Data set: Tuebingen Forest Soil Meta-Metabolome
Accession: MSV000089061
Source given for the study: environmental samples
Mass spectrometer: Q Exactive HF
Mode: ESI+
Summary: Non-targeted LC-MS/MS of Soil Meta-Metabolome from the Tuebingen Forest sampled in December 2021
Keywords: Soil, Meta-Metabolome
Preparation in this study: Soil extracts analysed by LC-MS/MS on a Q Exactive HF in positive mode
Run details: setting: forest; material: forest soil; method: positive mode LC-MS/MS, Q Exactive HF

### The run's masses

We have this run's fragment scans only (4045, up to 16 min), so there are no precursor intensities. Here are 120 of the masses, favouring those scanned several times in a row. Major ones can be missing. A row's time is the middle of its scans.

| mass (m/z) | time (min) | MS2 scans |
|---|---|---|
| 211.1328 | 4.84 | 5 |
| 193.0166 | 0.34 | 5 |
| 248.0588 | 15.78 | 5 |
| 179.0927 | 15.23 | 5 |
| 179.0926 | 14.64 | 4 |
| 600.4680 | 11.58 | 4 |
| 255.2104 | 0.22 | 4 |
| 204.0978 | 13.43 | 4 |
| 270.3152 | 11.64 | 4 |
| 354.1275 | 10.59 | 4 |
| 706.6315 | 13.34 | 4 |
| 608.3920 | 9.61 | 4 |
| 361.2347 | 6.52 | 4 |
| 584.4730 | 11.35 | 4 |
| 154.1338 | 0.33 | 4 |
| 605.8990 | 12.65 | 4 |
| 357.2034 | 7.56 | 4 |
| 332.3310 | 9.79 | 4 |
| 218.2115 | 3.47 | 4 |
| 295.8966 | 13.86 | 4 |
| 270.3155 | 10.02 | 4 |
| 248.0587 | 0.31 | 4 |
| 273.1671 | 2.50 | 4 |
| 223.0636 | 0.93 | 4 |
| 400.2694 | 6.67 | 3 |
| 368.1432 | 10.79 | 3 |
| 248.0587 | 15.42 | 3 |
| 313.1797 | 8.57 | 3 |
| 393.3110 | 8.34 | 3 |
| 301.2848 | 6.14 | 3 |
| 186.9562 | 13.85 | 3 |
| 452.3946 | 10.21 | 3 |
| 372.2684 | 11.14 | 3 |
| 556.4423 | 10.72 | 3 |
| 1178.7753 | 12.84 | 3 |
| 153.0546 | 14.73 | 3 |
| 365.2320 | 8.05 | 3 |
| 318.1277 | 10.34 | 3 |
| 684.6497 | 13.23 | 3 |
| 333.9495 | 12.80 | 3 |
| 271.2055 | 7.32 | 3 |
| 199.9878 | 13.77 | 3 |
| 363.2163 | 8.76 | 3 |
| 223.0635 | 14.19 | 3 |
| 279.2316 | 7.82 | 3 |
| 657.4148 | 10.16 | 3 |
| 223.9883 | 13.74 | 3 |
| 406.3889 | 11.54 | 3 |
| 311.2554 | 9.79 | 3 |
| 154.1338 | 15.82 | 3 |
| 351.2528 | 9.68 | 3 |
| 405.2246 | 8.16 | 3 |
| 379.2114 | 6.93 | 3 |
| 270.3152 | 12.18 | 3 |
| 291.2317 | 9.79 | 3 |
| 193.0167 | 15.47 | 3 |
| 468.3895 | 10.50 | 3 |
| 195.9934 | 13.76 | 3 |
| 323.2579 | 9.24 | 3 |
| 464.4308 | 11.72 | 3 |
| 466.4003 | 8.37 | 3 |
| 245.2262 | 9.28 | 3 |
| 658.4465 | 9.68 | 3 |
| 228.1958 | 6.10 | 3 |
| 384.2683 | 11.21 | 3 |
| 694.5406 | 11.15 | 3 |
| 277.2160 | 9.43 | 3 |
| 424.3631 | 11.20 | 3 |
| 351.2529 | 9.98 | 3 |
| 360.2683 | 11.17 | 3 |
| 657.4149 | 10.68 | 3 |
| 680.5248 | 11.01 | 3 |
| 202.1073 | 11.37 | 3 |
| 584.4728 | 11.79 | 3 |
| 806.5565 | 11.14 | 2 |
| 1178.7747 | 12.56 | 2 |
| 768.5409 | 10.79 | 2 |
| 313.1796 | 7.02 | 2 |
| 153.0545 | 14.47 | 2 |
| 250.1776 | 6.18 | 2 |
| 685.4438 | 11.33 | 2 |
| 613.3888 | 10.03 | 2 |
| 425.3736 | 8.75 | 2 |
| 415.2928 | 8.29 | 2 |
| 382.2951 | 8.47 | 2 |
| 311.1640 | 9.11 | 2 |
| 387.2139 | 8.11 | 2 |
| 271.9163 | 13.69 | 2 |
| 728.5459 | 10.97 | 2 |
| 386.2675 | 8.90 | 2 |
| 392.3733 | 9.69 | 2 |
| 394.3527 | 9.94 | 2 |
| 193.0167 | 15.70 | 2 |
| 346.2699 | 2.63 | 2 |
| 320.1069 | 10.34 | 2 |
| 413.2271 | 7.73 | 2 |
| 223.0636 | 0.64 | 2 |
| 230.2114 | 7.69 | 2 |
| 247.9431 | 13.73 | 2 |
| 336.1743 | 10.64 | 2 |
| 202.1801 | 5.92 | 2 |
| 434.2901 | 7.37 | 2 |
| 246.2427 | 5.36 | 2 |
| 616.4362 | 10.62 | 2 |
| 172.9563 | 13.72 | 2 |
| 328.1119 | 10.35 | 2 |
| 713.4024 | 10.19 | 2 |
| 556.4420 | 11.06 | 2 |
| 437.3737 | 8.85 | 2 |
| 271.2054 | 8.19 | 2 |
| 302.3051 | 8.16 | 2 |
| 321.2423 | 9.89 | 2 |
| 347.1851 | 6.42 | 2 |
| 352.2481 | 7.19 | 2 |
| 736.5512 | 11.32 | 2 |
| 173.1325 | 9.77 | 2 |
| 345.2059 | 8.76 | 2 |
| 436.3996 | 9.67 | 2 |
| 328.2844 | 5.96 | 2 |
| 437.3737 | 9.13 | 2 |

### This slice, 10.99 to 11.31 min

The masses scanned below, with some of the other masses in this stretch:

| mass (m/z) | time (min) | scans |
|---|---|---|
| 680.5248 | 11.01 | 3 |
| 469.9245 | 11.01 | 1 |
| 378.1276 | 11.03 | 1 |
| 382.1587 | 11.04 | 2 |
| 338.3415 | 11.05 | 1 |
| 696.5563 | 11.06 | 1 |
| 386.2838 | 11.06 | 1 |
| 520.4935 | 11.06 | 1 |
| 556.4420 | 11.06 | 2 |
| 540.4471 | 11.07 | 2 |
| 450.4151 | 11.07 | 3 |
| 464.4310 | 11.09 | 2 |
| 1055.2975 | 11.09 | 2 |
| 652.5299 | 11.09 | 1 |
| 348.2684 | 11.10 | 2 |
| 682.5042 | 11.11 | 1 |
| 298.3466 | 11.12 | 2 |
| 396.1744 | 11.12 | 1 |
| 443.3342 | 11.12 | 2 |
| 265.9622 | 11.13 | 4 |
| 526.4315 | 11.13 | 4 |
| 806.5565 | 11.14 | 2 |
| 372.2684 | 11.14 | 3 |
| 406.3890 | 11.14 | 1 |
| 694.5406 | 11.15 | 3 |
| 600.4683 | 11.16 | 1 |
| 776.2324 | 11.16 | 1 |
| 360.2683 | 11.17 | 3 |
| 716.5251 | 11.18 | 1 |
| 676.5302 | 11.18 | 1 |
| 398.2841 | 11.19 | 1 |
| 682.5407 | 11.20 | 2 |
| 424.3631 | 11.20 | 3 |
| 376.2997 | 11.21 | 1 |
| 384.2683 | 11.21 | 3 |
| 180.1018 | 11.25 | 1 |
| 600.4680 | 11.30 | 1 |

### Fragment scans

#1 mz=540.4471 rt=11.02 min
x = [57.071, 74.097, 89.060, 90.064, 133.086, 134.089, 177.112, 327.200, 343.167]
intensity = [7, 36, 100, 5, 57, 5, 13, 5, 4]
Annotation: The ion is C28H62NO8+. (p = 0.94).
Peaks:
  57.071 C4H9+

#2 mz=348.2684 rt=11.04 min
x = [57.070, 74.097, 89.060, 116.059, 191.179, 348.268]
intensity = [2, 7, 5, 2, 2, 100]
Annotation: Small ions: 89.060 C4H9O2+, 74.097 C4H12N+, 57.070 C4H9+.

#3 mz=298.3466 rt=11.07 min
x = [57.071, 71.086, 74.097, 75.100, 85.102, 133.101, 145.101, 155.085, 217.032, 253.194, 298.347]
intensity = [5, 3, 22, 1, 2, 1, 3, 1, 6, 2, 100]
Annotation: The ion is C20H44N+. (p = 1.00).
Peaks:
  57.071 C4H9+
  71.086 C5H11+
  74.097 C4H12N+
  85.102 C6H13+
  298.347 C20H44N+ (precursor)

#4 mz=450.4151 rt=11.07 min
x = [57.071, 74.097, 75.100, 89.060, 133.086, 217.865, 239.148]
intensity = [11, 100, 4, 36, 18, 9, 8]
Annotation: Tentative composition C25H56NO5+. (p = 0.66).
Peaks:
  57.071 C4H9+

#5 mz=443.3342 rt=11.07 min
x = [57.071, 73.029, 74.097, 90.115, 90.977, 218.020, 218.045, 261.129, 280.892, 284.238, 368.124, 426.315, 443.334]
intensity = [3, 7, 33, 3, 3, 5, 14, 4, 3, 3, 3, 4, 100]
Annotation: The ion is C23H48NaO6+. This ion alone may not settle the call.

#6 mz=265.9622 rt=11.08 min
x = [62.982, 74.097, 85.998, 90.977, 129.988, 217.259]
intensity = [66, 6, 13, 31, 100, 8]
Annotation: Reads as inorganic or metal-containing ion. (p = 0.80)

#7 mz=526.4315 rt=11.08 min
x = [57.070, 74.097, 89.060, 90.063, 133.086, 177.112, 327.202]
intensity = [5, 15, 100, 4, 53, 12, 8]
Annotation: Ion C27H60NO8+, likely [M+NH4]+ of C27H56O8; structure open. (p = 0.96). Class: Organooxygen compounds.
Possible structures for C27H56O8 [M+NH4]+ (probability):
  CCCCCCCCCCCCCOCCOCCOCCOCCOCCOCCOCCO 19%
  CCCCCCCCCCCC(C)OCCOCCOCCOCCOCCOCCOCCO (in silico) 10%
  something else 71%
Peaks:
  57.070 C4H9+
  327.202 C14H31O8+ (loss of C13H29N)

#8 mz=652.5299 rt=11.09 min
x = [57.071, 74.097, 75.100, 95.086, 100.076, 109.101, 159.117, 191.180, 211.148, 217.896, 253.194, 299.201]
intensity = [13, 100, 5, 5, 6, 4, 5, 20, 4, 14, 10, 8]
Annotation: Tentative formulas, best first: C42H70NO4+, score 0.56. Assuming C42H70NO4+: peaks explained: 299.201 C20H27O2+, 211.148 C16H19+, 191.180 C14H23+, 159.117 C12H15+, 109.101 C8H13+, 95.086 C7H11+, 57.071 C4H9+.

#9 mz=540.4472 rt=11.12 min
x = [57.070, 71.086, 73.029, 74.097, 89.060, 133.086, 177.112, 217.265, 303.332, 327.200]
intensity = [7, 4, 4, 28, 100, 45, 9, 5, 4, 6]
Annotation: The ion is C28H62NO8+. (p = 0.94). Class: Organooxygen compounds.
Peaks:
  57.070 C4H9+
  71.086 C5H11+
  73.029 C3H5O2+

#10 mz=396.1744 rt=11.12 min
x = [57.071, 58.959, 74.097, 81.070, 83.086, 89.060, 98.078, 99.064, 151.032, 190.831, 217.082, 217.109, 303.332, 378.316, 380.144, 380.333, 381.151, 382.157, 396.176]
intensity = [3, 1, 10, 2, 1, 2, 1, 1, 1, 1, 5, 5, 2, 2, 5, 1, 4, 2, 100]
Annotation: Small ions: 89.060 C4H9O2+, 83.086 C6H11+, 81.070 C6H9+, 74.097 C4H12N+.

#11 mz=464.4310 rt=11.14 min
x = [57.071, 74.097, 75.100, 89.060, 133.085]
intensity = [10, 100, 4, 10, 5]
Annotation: Tentative composition C26H58NO5+. (p = 0.88). Class: Organooxygen compounds. A better scan would help confirm this.
Peaks:
  57.071 C4H9+

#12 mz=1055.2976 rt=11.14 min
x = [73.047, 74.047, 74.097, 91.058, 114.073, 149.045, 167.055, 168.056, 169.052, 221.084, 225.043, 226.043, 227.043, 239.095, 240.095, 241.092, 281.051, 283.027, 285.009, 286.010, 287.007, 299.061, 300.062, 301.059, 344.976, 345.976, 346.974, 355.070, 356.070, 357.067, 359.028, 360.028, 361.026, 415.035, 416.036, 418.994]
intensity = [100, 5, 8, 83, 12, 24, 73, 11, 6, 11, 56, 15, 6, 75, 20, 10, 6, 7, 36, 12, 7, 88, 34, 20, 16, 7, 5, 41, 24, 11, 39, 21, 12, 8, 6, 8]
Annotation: Reads as siloxane background ion. (p = 0.95)

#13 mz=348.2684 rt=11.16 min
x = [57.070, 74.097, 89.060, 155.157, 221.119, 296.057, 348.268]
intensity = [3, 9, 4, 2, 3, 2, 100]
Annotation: Small ions: 89.060 C4H9O2+, 74.097 C4H12N+.

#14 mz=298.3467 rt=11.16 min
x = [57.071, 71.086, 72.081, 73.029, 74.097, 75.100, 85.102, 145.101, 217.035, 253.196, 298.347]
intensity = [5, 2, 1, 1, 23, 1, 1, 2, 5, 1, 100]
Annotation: The ion is C20H44N+. (p = 1.00). Class: Organonitrogen compounds.
Peaks:
  57.071 C4H9+
  71.086 C5H11+
  72.081 C4H10N+
  74.097 C4H12N+
  85.102 C6H13+
  298.347 C20H44N+ (precursor)

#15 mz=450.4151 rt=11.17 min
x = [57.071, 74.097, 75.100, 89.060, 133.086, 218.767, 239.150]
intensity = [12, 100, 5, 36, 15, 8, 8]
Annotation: Tentative composition C25H56NO5+. (p = 0.66).
Peaks:
  57.071 C4H9+

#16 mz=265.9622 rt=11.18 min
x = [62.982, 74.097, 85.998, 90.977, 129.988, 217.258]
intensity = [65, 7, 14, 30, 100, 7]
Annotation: Reads as inorganic or metal-containing ion. (p = 0.80)

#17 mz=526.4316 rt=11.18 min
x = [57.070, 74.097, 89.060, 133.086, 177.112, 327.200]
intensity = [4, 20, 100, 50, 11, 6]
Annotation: Tentative composition C27H60NO8+. (p = 0.62).
Possible structures for C27H56O8 [M+NH4]+ (probability):
  CCCCCCCCCCCCCOCCOCCOCCOCCOCCOCCOCCO 24%
  CC(C)CCCCCCCCCCOCCOCCOCCOCCOCCOCCOCCO 3%
  CCCCCCCCCCCC(C)OCCOCCOCCOCCOCCOCCOCCO (in silico) 3%
  something else 70%
Peaks:
  57.070 C4H9+

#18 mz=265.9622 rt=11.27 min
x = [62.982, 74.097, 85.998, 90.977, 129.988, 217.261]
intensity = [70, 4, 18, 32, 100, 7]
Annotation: Reads as inorganic or metal-containing ion. (p = 0.80)

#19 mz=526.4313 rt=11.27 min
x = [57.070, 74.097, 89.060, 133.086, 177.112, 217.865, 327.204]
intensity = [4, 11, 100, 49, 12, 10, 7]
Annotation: Ion C27H60NO8+, likely [M+NH4]+ of C27H56O8; structure open. (p = 0.95). Class: Organooxygen compounds.
Possible structures for C27H56O8 [M+NH4]+ (probability):
  CCCCCCCCCCCCCOCCOCCOCCOCCOCCOCCOCCO 19%
  CCCCCCCCCCCC(C)OCCOCCOCCOCCOCCOCCOCCO (in silico) 10%
  something else 71%
Peaks:
  57.070 C4H9+

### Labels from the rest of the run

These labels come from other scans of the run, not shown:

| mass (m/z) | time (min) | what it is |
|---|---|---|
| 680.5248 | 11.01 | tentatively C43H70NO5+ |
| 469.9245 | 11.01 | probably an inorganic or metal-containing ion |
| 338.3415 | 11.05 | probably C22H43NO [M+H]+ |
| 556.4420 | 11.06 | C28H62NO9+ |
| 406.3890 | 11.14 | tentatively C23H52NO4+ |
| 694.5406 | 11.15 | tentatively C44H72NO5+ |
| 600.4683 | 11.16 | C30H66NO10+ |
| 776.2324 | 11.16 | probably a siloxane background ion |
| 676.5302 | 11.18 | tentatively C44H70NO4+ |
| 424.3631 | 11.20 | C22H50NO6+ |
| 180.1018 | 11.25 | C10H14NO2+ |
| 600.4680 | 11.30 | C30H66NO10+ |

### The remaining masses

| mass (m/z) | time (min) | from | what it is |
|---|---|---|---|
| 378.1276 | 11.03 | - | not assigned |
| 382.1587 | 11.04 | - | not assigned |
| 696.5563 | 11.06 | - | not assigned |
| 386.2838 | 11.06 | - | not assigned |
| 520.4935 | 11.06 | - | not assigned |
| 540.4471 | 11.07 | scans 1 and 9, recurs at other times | C28H62NO8+ (perhaps background, or a peak's tail) |
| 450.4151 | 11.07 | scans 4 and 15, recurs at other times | tentatively C25H56NO5+ (perhaps background, or a peak's tail) |
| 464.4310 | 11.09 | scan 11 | tentatively C26H58NO5+ |
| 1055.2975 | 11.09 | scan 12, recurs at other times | probably a siloxane background ion (perhaps background, or a peak's tail) |
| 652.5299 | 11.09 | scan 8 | not assigned |
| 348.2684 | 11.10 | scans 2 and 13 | not assigned |
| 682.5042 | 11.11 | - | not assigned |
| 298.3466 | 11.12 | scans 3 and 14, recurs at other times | C20H44N+ (perhaps background, or a peak's tail) |
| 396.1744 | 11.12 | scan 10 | not assigned |
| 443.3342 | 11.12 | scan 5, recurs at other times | probably C23H48NaO6+ (perhaps background, or a peak's tail) |
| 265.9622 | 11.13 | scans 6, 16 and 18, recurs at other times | probably an inorganic or metal-containing ion (perhaps background, or a peak's tail) |
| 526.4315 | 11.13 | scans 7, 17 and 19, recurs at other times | probably C27H56O8 [M+NH4]+ (perhaps background, or a peak's tail) |
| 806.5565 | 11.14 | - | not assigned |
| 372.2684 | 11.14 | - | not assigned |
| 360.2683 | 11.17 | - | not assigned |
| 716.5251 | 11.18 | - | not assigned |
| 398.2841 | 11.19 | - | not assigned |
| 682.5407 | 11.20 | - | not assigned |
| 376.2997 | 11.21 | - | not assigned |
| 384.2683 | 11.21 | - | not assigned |